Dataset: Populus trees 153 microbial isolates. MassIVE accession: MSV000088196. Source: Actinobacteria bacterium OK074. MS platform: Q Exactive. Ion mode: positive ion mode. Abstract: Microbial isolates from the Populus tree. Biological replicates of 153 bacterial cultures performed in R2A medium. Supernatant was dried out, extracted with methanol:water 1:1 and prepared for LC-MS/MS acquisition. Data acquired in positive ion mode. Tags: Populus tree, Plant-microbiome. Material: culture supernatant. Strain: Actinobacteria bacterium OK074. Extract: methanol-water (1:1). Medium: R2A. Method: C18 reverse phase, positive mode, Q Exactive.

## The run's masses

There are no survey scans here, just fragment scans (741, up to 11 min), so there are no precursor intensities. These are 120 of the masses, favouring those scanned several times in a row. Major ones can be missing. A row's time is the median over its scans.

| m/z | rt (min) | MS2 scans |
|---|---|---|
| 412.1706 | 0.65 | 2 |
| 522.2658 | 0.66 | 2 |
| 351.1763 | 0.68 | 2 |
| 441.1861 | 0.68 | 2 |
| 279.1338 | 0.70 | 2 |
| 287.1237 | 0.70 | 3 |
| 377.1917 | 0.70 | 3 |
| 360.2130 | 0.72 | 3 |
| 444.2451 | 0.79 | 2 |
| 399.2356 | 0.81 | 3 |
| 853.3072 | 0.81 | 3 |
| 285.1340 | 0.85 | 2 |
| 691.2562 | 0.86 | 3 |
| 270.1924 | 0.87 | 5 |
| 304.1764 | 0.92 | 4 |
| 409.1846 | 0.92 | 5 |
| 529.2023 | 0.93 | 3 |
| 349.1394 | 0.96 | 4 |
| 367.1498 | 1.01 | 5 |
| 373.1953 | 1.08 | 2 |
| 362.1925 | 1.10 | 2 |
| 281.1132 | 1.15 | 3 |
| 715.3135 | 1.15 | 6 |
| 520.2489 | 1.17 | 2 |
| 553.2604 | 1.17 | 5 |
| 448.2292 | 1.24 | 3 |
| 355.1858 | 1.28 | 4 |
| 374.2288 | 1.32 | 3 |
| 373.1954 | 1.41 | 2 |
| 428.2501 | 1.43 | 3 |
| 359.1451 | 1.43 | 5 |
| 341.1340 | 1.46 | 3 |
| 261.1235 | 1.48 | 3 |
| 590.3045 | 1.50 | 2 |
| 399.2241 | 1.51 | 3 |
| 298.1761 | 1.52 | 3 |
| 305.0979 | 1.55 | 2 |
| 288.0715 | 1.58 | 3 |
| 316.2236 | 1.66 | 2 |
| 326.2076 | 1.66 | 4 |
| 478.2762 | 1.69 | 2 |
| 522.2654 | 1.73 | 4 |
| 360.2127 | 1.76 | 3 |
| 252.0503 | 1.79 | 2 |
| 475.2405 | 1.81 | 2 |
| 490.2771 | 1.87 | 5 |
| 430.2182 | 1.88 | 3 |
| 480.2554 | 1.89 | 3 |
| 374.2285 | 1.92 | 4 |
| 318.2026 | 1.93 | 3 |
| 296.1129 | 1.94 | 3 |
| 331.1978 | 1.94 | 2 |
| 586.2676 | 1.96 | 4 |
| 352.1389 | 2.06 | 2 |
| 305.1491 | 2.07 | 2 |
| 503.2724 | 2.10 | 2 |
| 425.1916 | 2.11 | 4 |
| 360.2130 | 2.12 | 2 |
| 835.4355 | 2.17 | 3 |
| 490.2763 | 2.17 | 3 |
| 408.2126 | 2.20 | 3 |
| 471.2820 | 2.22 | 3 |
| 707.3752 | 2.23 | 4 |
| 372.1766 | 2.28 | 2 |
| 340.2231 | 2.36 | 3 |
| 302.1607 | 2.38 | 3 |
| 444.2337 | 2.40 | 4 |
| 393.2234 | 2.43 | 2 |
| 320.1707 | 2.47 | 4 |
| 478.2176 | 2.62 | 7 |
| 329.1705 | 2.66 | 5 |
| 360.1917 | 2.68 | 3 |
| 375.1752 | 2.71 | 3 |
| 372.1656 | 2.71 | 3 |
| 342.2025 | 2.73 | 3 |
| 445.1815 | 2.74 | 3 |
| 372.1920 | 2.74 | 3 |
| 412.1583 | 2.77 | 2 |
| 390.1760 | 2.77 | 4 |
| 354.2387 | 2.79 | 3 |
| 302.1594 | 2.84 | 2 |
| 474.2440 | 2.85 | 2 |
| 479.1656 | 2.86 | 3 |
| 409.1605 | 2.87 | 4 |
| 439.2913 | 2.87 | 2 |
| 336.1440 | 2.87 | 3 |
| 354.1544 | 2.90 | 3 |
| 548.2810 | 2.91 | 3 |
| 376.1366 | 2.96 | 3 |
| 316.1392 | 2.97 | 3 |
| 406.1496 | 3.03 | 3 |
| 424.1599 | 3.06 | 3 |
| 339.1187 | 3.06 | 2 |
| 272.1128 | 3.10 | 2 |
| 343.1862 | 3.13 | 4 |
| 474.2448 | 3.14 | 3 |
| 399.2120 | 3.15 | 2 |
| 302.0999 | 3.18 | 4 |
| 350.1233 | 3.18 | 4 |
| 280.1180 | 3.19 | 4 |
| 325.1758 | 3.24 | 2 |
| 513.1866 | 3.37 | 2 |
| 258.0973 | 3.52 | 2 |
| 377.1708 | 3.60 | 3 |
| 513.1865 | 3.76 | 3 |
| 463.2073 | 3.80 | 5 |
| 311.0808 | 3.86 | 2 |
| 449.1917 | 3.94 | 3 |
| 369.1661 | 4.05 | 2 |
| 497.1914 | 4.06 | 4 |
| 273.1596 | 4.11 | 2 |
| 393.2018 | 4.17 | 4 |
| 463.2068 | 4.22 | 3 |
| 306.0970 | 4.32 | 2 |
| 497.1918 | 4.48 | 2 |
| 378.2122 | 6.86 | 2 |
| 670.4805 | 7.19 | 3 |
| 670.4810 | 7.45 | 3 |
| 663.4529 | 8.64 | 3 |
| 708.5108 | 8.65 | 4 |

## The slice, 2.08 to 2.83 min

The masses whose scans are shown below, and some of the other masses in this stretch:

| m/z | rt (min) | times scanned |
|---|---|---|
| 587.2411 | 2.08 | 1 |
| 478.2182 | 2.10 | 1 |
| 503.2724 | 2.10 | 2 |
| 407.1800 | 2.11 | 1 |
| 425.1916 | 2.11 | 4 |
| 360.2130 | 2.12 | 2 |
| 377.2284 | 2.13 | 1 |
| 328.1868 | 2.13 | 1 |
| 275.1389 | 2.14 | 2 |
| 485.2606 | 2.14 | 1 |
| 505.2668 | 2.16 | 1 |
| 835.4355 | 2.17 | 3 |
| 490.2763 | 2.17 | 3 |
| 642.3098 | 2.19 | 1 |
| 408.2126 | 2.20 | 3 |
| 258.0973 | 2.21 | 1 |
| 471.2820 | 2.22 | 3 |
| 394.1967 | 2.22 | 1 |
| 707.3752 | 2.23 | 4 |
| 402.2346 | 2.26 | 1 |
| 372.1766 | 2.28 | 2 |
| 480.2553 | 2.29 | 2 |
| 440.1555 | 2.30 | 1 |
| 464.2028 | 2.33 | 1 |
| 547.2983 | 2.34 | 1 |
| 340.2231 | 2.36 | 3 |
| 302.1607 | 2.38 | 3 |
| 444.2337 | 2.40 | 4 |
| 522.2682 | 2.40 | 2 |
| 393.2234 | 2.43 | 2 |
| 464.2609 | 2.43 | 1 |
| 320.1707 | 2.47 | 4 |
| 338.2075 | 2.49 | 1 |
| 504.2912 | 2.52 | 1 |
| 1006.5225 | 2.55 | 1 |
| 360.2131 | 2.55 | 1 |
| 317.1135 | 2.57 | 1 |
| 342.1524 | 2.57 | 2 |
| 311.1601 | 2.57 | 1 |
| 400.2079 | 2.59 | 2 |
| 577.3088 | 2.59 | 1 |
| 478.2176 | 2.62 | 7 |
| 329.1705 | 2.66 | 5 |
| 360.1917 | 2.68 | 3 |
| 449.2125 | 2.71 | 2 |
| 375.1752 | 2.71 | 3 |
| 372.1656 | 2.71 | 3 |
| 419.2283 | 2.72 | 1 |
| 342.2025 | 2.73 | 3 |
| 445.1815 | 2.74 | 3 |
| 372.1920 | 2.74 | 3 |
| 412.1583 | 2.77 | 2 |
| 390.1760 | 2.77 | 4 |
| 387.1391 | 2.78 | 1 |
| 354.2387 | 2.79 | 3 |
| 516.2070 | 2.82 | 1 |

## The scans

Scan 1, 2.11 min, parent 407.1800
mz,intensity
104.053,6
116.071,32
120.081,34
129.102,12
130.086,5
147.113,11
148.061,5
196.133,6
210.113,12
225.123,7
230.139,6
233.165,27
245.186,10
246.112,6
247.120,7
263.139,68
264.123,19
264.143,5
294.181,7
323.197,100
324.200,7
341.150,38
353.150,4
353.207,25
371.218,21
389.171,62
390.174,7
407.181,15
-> Peaks explained: 389.171 C20H25N2O6+, 323.197 C17H27N2O4+, 263.139 C14H19N2O3+. Best ion formula, uncertain: C20H27N2O7+. Estimated probability 0.81.

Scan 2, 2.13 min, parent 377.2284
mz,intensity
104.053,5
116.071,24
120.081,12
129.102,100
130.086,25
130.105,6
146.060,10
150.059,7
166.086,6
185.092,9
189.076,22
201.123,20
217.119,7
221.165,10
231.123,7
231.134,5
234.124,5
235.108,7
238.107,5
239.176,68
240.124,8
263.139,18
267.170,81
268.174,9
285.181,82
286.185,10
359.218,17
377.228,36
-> Likely formula C17H32N2O7 ([M+H]+, ion C17H33N2O7+). Estimated probability 0.85.

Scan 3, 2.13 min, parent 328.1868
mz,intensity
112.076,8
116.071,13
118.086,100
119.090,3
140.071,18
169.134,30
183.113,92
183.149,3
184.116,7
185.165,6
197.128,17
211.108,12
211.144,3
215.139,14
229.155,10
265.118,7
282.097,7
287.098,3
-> Fragment formulas: 183.113 C9H15N2O2+, 169.134 C9H17N2O+, 118.086 C5H12NO2+. Likely formula C15H25N3O5 ([M+H]+, ion C15H26N3O5+). Estimated probability 0.97.

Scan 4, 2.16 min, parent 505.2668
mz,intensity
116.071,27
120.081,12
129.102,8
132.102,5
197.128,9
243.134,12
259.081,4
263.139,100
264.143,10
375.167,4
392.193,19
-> Peaks explained: 263.139 C14H19N2O3+, 243.134 C11H19N2O4+, 197.128 C10H17N2O2+, 132.102 C6H14NO2+, 129.102 C6H13N2O+, 116.071 C5H10NO2+. Likely formula C25H36N4O7 ([M+H]+, ion C25H37N4O7+). Estimated probability 0.93.

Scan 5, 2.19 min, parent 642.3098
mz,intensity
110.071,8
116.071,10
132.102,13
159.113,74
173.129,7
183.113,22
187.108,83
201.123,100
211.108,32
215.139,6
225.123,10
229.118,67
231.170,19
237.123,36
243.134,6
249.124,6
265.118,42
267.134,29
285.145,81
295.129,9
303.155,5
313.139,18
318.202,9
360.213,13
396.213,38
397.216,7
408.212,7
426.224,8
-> Small ions: 173.129 C8H17N2O2+, 159.113 C7H15N2O2+, 132.102 C6H14NO2+, 116.071 C5H10NO2+, 110.071 C5H8N3+. Formula: undetermined. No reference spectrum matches.

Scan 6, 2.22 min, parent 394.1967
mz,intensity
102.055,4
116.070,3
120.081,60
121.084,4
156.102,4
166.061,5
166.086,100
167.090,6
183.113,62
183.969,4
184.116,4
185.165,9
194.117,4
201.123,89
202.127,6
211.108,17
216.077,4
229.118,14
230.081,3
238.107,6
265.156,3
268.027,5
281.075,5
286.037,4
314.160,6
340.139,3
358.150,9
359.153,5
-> Likely formula C19H27N3O6 ([M+H]+, ion C19H28N3O6+). Estimated probability 0.98. Class: Polypeptides.
Chance of each structure for C19H27N3O6 [M+H]+: Glu-Val-Phe, CC(C)C(NC(=O)C(N)CCC(=O)O)C(=O)NC(Cc1ccccc1)C(=O)O 0.11; other 0.89

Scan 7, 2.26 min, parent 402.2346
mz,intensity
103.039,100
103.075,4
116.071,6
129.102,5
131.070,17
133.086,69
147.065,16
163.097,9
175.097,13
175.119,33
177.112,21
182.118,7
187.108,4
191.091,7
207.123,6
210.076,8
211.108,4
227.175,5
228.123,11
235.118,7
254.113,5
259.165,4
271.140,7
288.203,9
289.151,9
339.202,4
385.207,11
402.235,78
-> Likely formula C17H31N5O6 ([M+H]+, ion C17H32N5O6+). Estimated probability 0.98. Class: Carboxylic acids and derivatives.

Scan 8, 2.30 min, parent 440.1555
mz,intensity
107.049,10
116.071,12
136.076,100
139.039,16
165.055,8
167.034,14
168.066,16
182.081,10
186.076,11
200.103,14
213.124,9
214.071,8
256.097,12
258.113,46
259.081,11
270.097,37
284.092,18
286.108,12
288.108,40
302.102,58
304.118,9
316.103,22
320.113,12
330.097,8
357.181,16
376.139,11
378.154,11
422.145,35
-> Ion formula C20H26NO10+; adduct and structure open. Estimated probability 0.95.

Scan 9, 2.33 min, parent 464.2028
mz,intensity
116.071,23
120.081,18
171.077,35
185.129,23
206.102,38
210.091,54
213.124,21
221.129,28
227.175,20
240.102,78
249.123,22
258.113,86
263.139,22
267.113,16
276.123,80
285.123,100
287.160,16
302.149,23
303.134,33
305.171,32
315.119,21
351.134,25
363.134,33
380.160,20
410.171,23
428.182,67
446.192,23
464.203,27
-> Peaks explained: 285.123 C16H17N2O3+, 276.123 C15H18NO4+, 258.113 C15H16NO3+, 240.102 C15H14NO2+. Best ion formula, uncertain: C22H30N3O8+. Estimated probability 0.80.

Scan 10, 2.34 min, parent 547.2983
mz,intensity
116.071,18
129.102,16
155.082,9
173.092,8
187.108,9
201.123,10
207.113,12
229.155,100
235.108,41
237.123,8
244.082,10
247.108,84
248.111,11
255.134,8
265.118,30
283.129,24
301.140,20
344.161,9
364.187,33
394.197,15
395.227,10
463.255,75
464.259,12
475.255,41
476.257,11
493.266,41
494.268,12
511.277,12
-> Neutral losses: 2 H2O to 511.277, 3 H2O to 493.266. Small ions: 173.092 C7H13N2O3+, 155.082 C7H11N2O2+, 129.102 C6H13N2O+, 116.071 C5H10NO2+. Tentative formulas, best first: C24H43N4O10+, score 0.08. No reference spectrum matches.

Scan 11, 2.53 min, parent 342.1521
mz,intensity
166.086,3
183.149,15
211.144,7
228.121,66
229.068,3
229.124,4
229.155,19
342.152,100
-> Likely formula C14H25NO7 ([M+Na]+, ion C14H25NNaO7+). Estimated probability 0.93. Class: Carboxylic acids and derivatives. This ion alone may not settle the call.

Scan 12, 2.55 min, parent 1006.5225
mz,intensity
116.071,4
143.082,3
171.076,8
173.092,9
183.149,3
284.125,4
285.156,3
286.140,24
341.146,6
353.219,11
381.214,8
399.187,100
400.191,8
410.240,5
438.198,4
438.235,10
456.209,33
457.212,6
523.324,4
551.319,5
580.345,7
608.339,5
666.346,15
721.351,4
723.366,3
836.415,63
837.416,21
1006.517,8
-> Small ions: 173.092 C7H13N2O3+, 171.076 C7H11N2O3+. Formula: undetermined. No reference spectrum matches.

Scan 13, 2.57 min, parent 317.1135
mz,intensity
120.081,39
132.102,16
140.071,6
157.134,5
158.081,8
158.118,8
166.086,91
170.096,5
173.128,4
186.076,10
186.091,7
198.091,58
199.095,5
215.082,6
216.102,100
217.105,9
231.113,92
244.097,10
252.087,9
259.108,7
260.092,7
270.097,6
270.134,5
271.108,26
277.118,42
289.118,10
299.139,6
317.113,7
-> Assigned ions: 231.113 C13H15N2O2+, 216.102 C13H14NO2+, 166.086 C9H12NO2+. Formula only (level 4): C16H16N2O5, [M+H]+.

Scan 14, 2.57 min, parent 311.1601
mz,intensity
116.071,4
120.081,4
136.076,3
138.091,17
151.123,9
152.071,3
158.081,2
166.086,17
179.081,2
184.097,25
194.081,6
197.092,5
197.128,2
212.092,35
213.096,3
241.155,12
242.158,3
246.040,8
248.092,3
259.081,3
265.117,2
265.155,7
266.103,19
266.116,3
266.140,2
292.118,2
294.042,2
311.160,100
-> Ion formula C15H23N2O5+; adduct and structure open. Estimated probability 0.99.

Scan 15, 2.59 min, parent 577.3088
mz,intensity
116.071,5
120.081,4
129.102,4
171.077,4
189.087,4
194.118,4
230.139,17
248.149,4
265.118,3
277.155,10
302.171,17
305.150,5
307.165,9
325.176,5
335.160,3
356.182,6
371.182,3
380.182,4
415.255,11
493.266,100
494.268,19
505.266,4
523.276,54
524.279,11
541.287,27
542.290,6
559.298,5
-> Neutral losses: 2 H2O to 541.287, 3 H2O to 523.276, C6H10O5 to 415.255. Small ions: 116.071 C5H10NO2+. Formula: undetermined. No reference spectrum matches.

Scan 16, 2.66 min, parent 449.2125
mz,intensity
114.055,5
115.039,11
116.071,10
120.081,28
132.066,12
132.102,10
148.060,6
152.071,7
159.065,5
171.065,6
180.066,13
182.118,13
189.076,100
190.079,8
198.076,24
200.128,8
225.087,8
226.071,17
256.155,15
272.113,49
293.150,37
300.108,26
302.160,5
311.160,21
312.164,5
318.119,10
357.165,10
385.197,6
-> Best ion formula, uncertain: C19H33N2O10+. A better scan would help confirm this. Estimated probability 0.63.

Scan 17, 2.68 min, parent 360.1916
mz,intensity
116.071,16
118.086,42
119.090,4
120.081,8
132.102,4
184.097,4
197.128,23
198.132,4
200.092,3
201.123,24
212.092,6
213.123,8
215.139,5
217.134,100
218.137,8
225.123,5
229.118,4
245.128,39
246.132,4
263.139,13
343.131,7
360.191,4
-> [M+H]+ of C19H25N3O4; a weak lead is Pro-Phe-Pro, O=C(NC(Cc1ccccc1)C(=O)N1CCCC1C(=O)O)C1CCCN1 or something close to it. Estimated probability 0.51. Class: Polypeptides.
Chance of each structure for C19H25N3O4 [M+H]+: Pro-Phe-Pro, O=C(NC(Cc1ccccc1)C(=O)N1CCCC1C(=O)O)C1CCCN1 0.28; Phe-Pro-Pro, NC(Cc1ccccc1)C(=O)N1CCCC1C(=O)N1CCCC1C(=O)O 0.22; other 0.50

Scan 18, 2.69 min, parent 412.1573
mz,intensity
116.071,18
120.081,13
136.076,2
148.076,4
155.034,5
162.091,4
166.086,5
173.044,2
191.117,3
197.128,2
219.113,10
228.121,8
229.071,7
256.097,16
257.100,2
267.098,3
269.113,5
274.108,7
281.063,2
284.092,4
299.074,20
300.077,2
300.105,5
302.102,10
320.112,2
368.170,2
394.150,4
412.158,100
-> Likely formula C17H27NO9 ([M+Na]+, ion C17H27NNaO9+). This ion alone may not settle the call. Estimated probability 0.88.

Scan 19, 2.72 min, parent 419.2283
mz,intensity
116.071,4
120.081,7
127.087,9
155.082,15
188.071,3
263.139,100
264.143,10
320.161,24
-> Likely formula C21H30N4O5 ([M+H]+, ion C21H31N4O5+). Estimated probability 0.97. Class: Polypeptides.
Chance of each structure for C21H30N4O5 [M+H]+: CC(C)C(N)C(=O)NCC(=O)N1CCCC1C(=O)NC(Cc1ccccc1)C(=O)O (in silico) 0.22; other 0.78

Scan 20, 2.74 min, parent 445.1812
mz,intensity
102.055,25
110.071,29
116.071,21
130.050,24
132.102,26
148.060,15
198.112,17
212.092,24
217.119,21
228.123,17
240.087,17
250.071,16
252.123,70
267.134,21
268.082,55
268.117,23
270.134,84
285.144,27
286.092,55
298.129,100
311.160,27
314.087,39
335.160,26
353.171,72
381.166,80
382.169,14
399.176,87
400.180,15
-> Likely formula C19H28N2O10 ([M+H]+, ion C19H29N2O10+). Estimated probability 0.87. Class: Carboxylic acids and derivatives.

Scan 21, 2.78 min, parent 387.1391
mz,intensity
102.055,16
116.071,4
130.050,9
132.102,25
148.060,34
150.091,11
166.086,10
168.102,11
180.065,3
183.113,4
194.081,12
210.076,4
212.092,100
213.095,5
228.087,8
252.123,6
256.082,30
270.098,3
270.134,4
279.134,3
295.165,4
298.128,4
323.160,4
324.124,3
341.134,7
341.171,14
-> Likely formula C16H22N2O9 ([M+H]+, ion C16H23N2O9+). Estimated probability 0.96. Class: Carboxylic acids and derivatives.

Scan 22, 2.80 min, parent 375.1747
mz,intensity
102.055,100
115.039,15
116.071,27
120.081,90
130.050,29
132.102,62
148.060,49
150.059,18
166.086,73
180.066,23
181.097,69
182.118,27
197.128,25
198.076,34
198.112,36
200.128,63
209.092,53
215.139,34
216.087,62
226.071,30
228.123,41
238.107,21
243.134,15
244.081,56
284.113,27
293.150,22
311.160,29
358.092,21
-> Likely formula C16H26N2O8 ([M+H]+, ion C16H27N2O8+). Estimated probability 1.00. Class: Carboxylic acids and derivatives.

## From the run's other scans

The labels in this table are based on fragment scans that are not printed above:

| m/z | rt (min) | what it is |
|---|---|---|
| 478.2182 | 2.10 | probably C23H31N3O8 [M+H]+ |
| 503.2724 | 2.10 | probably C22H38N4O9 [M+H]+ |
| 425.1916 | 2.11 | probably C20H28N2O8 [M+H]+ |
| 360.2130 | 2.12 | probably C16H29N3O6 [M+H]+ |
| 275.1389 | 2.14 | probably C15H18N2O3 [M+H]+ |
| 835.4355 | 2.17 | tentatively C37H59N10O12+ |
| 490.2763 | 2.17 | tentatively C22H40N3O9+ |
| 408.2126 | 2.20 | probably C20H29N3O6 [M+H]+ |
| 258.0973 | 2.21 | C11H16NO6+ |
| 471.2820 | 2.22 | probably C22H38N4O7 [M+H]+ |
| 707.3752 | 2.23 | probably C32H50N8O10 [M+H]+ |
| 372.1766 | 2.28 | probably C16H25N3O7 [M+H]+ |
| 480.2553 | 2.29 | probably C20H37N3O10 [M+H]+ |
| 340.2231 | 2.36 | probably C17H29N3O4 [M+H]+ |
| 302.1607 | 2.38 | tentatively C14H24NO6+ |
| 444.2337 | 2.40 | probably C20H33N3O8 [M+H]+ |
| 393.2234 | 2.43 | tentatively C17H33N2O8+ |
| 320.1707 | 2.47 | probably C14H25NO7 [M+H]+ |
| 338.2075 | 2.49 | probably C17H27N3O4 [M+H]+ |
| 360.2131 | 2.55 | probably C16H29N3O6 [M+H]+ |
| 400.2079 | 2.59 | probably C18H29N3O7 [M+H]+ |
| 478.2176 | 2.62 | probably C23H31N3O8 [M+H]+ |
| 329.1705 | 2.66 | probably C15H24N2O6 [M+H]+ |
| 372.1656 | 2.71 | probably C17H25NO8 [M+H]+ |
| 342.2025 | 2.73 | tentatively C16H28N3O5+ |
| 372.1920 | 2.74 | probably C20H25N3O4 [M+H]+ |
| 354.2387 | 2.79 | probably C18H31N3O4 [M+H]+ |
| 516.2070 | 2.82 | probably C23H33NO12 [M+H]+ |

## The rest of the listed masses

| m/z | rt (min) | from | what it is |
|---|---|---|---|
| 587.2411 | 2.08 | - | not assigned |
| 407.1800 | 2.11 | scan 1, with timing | probably [M+H-H2O]+ of the molecule that gives 425.1916 (C20H28N2O8) |
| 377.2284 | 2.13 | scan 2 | probably C17H32N2O7 [M+H]+ |
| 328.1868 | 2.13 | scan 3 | probably C15H25N3O5 [M+H]+ |
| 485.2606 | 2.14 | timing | probably [M+H-H2O]+ of the molecule that gives 503.2724 (C22H38N4O9) |
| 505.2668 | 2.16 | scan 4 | probably C25H36N4O7 [M+H]+ |
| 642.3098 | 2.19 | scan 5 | not assigned |
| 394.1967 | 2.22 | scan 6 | probably C19H27N3O6 [M+H]+ |
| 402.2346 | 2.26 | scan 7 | probably C17H31N5O6 [M+H]+ |
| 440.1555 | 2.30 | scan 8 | C20H26NO10+ |
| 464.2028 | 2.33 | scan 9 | tentatively C22H30N3O8+ |
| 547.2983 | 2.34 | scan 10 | not assigned |
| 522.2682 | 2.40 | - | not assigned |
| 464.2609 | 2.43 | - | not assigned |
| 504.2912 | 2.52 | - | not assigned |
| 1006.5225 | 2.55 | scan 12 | not assigned |
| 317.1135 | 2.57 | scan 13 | probably C16H16N2O5 [M+H]+ |
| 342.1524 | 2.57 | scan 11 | probably C14H25NO7 [M+Na]+ |
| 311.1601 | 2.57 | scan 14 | C15H23N2O5+ |
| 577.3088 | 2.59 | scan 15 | not assigned |
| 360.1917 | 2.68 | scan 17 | tentatively Pro-Phe-Pro or an isomer, C19H25N3O4 [M+H]+ |
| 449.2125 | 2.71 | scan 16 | tentatively C19H33N2O10+ |
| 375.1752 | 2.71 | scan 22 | probably C16H26N2O8 [M+H]+ |
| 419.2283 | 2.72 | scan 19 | probably C21H30N4O5 [M+H]+ |
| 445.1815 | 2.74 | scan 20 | probably C19H28N2O10 [M+H]+ |
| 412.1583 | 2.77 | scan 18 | probably C17H27NO9 [M+Na]+ |
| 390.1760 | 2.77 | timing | probably [M+H]+ of the molecule that gives 412.1583 (C17H27NO9) |
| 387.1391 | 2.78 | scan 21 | probably C16H22N2O9 [M+H]+ |

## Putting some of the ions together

- At 2.10 min, 2 masses probably come from one molecule, C22H38N4O9: 503.2724 [M+H]+ and 485.2606 [M+H-H2O]+.
- At 2.11 min, 2 masses probably come from one molecule, C20H28N2O8: 425.1916 [M+H]+ and 407.1800 [M+H-H2O]+.
- At 2.77 min, 2 masses probably come from one molecule, C17H27NO9: 412.1583 [M+Na]+ and 390.1760 [M+H]+.